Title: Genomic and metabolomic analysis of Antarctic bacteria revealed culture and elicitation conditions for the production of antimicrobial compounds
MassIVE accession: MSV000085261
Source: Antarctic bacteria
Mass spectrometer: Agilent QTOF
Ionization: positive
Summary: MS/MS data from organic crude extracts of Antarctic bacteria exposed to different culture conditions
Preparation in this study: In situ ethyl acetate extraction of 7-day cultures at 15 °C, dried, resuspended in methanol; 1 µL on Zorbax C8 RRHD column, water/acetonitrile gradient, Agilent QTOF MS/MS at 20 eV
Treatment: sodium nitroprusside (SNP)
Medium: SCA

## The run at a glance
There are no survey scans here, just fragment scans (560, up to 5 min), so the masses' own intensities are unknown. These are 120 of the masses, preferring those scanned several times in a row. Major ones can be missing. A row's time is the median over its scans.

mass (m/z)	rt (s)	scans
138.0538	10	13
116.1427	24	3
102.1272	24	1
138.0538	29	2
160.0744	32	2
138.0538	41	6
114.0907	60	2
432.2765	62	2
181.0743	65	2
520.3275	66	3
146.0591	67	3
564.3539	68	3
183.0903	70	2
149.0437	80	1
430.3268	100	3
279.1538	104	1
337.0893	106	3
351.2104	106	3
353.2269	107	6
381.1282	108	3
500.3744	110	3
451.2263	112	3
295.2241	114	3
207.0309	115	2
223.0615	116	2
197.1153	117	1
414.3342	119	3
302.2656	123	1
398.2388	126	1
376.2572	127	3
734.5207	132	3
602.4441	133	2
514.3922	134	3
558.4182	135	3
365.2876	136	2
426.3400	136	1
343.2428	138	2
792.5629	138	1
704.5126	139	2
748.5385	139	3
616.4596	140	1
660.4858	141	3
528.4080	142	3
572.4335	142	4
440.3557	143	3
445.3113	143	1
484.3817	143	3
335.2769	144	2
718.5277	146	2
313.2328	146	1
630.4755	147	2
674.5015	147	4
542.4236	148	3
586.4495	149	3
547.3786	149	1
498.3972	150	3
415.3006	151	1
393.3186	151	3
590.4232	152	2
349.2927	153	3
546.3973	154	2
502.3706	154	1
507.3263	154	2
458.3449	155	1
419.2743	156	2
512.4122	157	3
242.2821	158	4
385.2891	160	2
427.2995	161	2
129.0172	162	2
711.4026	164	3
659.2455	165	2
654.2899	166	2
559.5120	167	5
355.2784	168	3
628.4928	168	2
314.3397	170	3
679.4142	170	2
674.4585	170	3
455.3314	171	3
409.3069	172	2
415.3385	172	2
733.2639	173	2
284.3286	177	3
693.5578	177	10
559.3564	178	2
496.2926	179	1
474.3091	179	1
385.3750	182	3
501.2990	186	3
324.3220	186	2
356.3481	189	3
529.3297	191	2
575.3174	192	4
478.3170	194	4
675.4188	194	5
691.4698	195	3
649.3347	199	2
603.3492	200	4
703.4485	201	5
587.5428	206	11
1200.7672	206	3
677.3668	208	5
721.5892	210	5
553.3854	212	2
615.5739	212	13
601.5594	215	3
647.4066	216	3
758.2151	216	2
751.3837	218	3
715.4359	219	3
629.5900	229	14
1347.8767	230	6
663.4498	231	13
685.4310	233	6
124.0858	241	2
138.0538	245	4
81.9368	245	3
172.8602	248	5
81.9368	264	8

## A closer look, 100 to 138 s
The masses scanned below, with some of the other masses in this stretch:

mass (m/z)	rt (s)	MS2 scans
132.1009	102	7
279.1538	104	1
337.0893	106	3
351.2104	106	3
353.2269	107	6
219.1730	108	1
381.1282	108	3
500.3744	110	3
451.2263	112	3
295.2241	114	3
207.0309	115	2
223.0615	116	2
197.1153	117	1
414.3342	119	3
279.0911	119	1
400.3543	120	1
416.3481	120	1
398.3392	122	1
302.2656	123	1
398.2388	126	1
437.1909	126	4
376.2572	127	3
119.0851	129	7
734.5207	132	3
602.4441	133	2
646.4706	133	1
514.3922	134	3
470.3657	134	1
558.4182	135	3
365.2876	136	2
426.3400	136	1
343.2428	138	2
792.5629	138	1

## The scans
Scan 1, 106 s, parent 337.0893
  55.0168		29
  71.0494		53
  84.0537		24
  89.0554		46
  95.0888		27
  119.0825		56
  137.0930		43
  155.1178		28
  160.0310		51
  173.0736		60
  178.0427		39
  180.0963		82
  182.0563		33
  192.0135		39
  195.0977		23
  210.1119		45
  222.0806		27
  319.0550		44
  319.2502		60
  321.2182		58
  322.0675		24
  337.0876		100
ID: Fragments with one fitting formula: 55.0168 C3H3O+. No confident formula. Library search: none.

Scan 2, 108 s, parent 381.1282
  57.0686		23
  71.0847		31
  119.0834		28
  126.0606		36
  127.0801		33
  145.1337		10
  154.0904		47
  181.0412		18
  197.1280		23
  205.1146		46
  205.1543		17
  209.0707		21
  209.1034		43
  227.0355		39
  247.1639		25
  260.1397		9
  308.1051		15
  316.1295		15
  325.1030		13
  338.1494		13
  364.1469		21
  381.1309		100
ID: Fragments with one fitting formula: 71.0847 C5H11+, 57.0686 C4H9+. No confident formula. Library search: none.

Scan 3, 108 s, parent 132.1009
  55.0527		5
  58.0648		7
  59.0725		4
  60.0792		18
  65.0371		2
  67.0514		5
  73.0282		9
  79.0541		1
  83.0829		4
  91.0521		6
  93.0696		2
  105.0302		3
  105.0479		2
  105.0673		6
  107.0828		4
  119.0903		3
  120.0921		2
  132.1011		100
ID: Ion formula C6H14NO2+; adduct and structure open.
Ranked candidates:
  (2-hydroxy-3-oxopropyl)-trimethylazanium, C[N+](C)(C)CC(O)C=O as [M]+ 9%
  Beta-alanine betaine, C[N+](C)(C)CCC(=O)[O-] as [M+H]+ 7%
  none of these 84%

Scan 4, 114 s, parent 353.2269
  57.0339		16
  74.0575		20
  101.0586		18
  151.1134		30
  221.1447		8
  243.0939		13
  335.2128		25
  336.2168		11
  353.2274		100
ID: Ion formula probably C18H34NaO5+. A better scan would help confirm this.

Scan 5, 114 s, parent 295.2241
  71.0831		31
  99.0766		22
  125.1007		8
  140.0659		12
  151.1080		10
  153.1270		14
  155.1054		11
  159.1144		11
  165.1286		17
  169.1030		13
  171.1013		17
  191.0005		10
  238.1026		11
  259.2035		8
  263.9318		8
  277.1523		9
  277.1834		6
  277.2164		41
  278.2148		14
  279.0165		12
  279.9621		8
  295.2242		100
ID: Neutral losses: 2 H2O to 259.2035. Ion formula probably C18H31O3+.

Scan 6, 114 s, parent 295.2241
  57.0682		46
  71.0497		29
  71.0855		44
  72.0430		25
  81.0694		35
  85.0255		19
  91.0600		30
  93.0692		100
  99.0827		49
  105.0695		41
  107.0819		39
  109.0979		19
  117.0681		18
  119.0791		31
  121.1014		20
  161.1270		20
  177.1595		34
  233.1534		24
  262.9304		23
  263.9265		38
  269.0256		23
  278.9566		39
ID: Ion formula probably C18H31O3+. Much of the strong signal is not assigned to this ion.

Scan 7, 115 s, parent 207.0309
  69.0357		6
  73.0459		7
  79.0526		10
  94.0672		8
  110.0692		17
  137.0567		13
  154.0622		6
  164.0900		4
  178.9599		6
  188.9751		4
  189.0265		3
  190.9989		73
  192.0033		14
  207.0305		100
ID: Ion formula probably C11H8KN2+. This ion alone may not settle the call.

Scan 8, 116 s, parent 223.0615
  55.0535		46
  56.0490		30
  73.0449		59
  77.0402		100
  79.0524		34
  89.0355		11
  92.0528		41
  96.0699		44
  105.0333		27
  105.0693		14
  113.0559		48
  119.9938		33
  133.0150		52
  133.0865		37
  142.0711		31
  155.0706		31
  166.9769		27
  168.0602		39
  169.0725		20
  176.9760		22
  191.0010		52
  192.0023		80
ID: Fragments with one fitting formula: 56.0490 C3H6N+, 55.0535 C4H7+. No confident formula. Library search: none.

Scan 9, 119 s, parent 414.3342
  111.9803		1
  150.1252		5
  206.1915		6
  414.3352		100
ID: Ion formula probably C27H44NO2+.

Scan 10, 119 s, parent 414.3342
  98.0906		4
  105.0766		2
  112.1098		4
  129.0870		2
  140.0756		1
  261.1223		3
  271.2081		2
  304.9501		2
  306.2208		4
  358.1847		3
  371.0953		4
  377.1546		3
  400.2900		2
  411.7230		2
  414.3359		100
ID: Ion formula probably C27H44NO2+. A better scan would help confirm this.

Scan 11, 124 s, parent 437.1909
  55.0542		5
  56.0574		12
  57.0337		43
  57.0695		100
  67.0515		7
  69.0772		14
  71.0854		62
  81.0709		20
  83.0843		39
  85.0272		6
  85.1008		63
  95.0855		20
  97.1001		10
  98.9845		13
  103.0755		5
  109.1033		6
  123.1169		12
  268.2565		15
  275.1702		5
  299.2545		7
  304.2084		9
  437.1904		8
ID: Ion formula probably C24H30NaO6+. This ion alone may not settle the call.

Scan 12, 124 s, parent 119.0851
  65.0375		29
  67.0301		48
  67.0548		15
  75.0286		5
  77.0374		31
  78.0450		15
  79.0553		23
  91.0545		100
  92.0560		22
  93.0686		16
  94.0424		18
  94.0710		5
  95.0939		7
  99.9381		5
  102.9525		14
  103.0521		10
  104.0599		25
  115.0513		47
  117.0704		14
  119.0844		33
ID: Neutral losses: C2H4 to 91.0545, C3H6 to 77.0374. Ion formula C9H11+; adduct and structure open. A better scan would help confirm this.

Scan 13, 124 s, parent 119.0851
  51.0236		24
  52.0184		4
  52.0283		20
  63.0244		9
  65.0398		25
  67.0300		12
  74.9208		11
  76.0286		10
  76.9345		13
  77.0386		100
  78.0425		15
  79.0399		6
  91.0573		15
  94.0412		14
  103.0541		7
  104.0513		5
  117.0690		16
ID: Neutral losses: C3H6 to 77.0386, C5H8 to 51.0236. Ion formula C9H11+; adduct and structure open. A better scan would help confirm this.

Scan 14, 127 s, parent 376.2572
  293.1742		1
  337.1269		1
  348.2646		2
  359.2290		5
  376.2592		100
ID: Neutral losses: NH3 to 359.2290, CO to 348.2646. [M+H]+ of C21H33N3O3; best candidate, uncertain: CC(C)(C)C(=O)Nc1cc(NC(=O)C(C)(C)C)cc(NC(=O)C(C)(C)C)c1. A better scan would help confirm this.
Ranked candidates for C21H33N3O3 [M+H]+:
  CC(C)(C)C(=O)Nc1cc(NC(=O)C(C)(C)C)cc(NC(=O)C(C)(C)C)c1 65%
  none of these 35%

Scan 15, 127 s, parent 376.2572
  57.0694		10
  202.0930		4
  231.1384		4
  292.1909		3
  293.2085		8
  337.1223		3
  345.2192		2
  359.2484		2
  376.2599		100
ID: [M+H]+ of C21H33N3O3; best candidate, uncertain: CC(C)(C)C(=O)Nc1cc(NC(=O)C(C)(C)C)cc(NC(=O)C(C)(C)C)c1. A better scan would help confirm this.
Ranked candidates for C21H33N3O3 [M+H]+:
  CC(C)(C)C(=O)Nc1cc(NC(=O)C(C)(C)C)cc(NC(=O)C(C)(C)C)c1 50%
  none of these 50%

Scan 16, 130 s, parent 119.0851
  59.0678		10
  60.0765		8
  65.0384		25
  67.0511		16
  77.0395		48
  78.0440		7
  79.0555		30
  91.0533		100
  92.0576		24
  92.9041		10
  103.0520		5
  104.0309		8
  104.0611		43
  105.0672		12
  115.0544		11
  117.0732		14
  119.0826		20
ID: Ion formula C9H11+; adduct and structure open.

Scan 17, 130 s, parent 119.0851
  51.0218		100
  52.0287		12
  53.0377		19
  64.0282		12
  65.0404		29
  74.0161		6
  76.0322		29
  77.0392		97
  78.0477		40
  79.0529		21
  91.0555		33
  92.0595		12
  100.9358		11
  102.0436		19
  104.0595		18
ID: Ion formula C9H11+; adduct and structure open.

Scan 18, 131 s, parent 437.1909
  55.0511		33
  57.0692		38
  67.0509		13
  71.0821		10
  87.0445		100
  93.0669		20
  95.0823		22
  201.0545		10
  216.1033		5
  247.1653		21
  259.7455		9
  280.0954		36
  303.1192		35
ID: Ion formula probably C24H30NaO6+. This ion alone may not settle the call.

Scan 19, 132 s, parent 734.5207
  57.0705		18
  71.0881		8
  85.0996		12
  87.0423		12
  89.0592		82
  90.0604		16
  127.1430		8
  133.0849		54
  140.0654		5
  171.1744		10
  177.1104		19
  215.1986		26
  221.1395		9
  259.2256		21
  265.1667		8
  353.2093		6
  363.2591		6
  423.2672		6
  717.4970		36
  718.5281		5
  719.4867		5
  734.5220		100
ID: Neutral losses: NH3 to 717.4970. Tentatively CCCCCCCCCOCCOCCOCCOCCOCCOCCOCCOCCOCCOCCOCCOCCOCCO or a related isomer (C35H72O14, [M+NH4]+).
Ranked candidates for C35H72O14 [M+NH4]+:
  CCCCCCCCCOCCOCCOCCOCCOCCOCCOCCOCCOCCOCCOCCOCCOCCO 40%
  none of these 60%

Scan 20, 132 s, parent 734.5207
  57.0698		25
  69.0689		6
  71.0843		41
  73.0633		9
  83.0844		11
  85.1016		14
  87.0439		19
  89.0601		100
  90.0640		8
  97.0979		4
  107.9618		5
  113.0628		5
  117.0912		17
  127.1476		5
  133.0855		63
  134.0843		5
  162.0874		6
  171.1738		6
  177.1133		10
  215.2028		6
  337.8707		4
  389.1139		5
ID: Tentatively CCCCCCCCCOCCOCCOCCOCCOCCOCCOCCOCCOCCOCCOCCOCCOCCO or a related isomer (C35H72O14, [M+NH4]+).
Ranked candidates for C35H72O14 [M+NH4]+:
  CCCCCCCCCOCCOCCOCCOCCOCCOCCOCCOCCOCCOCCOCCOCCOCCO 40%
  none of these 60%

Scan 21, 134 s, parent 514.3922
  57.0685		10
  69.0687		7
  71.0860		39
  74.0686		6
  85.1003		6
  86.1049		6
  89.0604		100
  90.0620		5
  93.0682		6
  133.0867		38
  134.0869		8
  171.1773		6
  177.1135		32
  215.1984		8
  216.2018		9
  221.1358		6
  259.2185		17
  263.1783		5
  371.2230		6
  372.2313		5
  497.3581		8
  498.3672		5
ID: Ion formula C25H56NO9+; adduct and structure open.

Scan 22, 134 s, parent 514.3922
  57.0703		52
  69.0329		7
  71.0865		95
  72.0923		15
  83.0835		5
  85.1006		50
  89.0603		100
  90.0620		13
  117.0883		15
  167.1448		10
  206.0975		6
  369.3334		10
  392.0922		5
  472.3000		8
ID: Ion C25H56NO9+, likely [M+NH4]+ of C25H52O9; structure open.
Ranked candidates for C25H52O9 [M+NH4]+:
  CCCCCCCCCOCCOCCOCCOCCOCCOCCOCCOCCO 46%
  CC(C)CCCCCCOCCOCCOCCOCCOCCOCCOCCOCCO (in silico) 3%
  none of these 51%

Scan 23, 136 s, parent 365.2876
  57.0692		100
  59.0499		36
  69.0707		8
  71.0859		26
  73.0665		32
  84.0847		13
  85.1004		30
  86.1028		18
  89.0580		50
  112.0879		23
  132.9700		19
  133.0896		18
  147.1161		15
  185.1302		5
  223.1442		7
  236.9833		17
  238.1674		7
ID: Ion C19H41O6+, likely [M+H]+ of C19H40O6; structure open.
Ranked candidates for C19H40O6 [M+H]+:
  3,6,9,12,15-Pentaoxatetracosan-1-ol, CCCCCCCCCOCCOCCOCCOCCOCCO 46%
  CCCCCCCC(C)OCCOCCOCCOCCOCCO 6%
  CCCCCC(C)CCOCCOCCOCCOCCOCCO 5%
  CCCCC(C)CCCOCCOCCOCCOCCOCCO 3%
  none of these 40%

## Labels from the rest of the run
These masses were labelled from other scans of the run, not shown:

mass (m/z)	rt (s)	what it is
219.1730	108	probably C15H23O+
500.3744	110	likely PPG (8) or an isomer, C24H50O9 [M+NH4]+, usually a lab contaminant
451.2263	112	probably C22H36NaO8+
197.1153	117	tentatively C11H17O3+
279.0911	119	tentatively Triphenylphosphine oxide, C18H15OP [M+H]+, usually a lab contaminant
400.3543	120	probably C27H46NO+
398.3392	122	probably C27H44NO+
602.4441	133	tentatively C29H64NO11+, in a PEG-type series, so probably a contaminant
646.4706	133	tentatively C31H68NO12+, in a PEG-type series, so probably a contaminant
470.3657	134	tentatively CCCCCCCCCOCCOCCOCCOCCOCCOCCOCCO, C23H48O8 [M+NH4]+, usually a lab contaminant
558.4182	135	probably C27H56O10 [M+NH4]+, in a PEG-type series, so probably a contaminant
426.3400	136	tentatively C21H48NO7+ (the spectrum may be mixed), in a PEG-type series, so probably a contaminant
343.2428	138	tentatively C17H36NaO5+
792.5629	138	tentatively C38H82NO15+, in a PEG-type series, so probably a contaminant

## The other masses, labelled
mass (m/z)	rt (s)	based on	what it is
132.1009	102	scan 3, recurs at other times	C6H14NO2+ (perhaps background, or a peak's tail)
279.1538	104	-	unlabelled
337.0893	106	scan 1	unlabelled
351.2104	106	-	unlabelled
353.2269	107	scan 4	tentatively C18H34NaO5+
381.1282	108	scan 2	unlabelled
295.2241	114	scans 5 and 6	tentatively C18H31O3+
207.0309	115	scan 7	tentatively C11H8KN2+
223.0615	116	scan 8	unlabelled
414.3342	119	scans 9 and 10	tentatively C27H44NO2+
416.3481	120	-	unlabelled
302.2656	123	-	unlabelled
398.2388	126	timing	probably [M+Na]+ of the molecule that gives 376.2572 (C21H33N3O3), usually a lab contaminant
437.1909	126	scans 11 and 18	tentatively C24H30NaO6+
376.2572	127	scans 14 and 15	tentatively CC(C)(C)C(=O)Nc1cc(NC(=O)C(C)(C)C)cc(NC(=O)C(C)(C)C)c1, C21H33N3O3 [M+H]+, usually a lab contaminant
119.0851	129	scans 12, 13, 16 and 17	probably C9H11+
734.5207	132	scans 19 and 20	tentatively CCCCCCCCCOCCOCCOCCOCCOCCOCCOCCOCCOCCOCCOCCOCCOCCO or an isomer, C35H72O14 [M+NH4]+, usually a lab contaminant
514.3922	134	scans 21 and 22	probably C25H52O9 [M+NH4]+, in a PEG-type series, so probably a contaminant
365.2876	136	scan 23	probably C19H40O6 [M+H]+

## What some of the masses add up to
- At 127 s, 2 masses probably come from one molecule, tentatively CC(C)(C)C(=O)Nc1cc(NC(=O)C(C)(C)C)cc(NC(=O)C(C)(C)C)c1 (C21H33N3O3), usually a lab contaminant: 376.2572 [M+H]+ and 398.2388 [M+Na]+.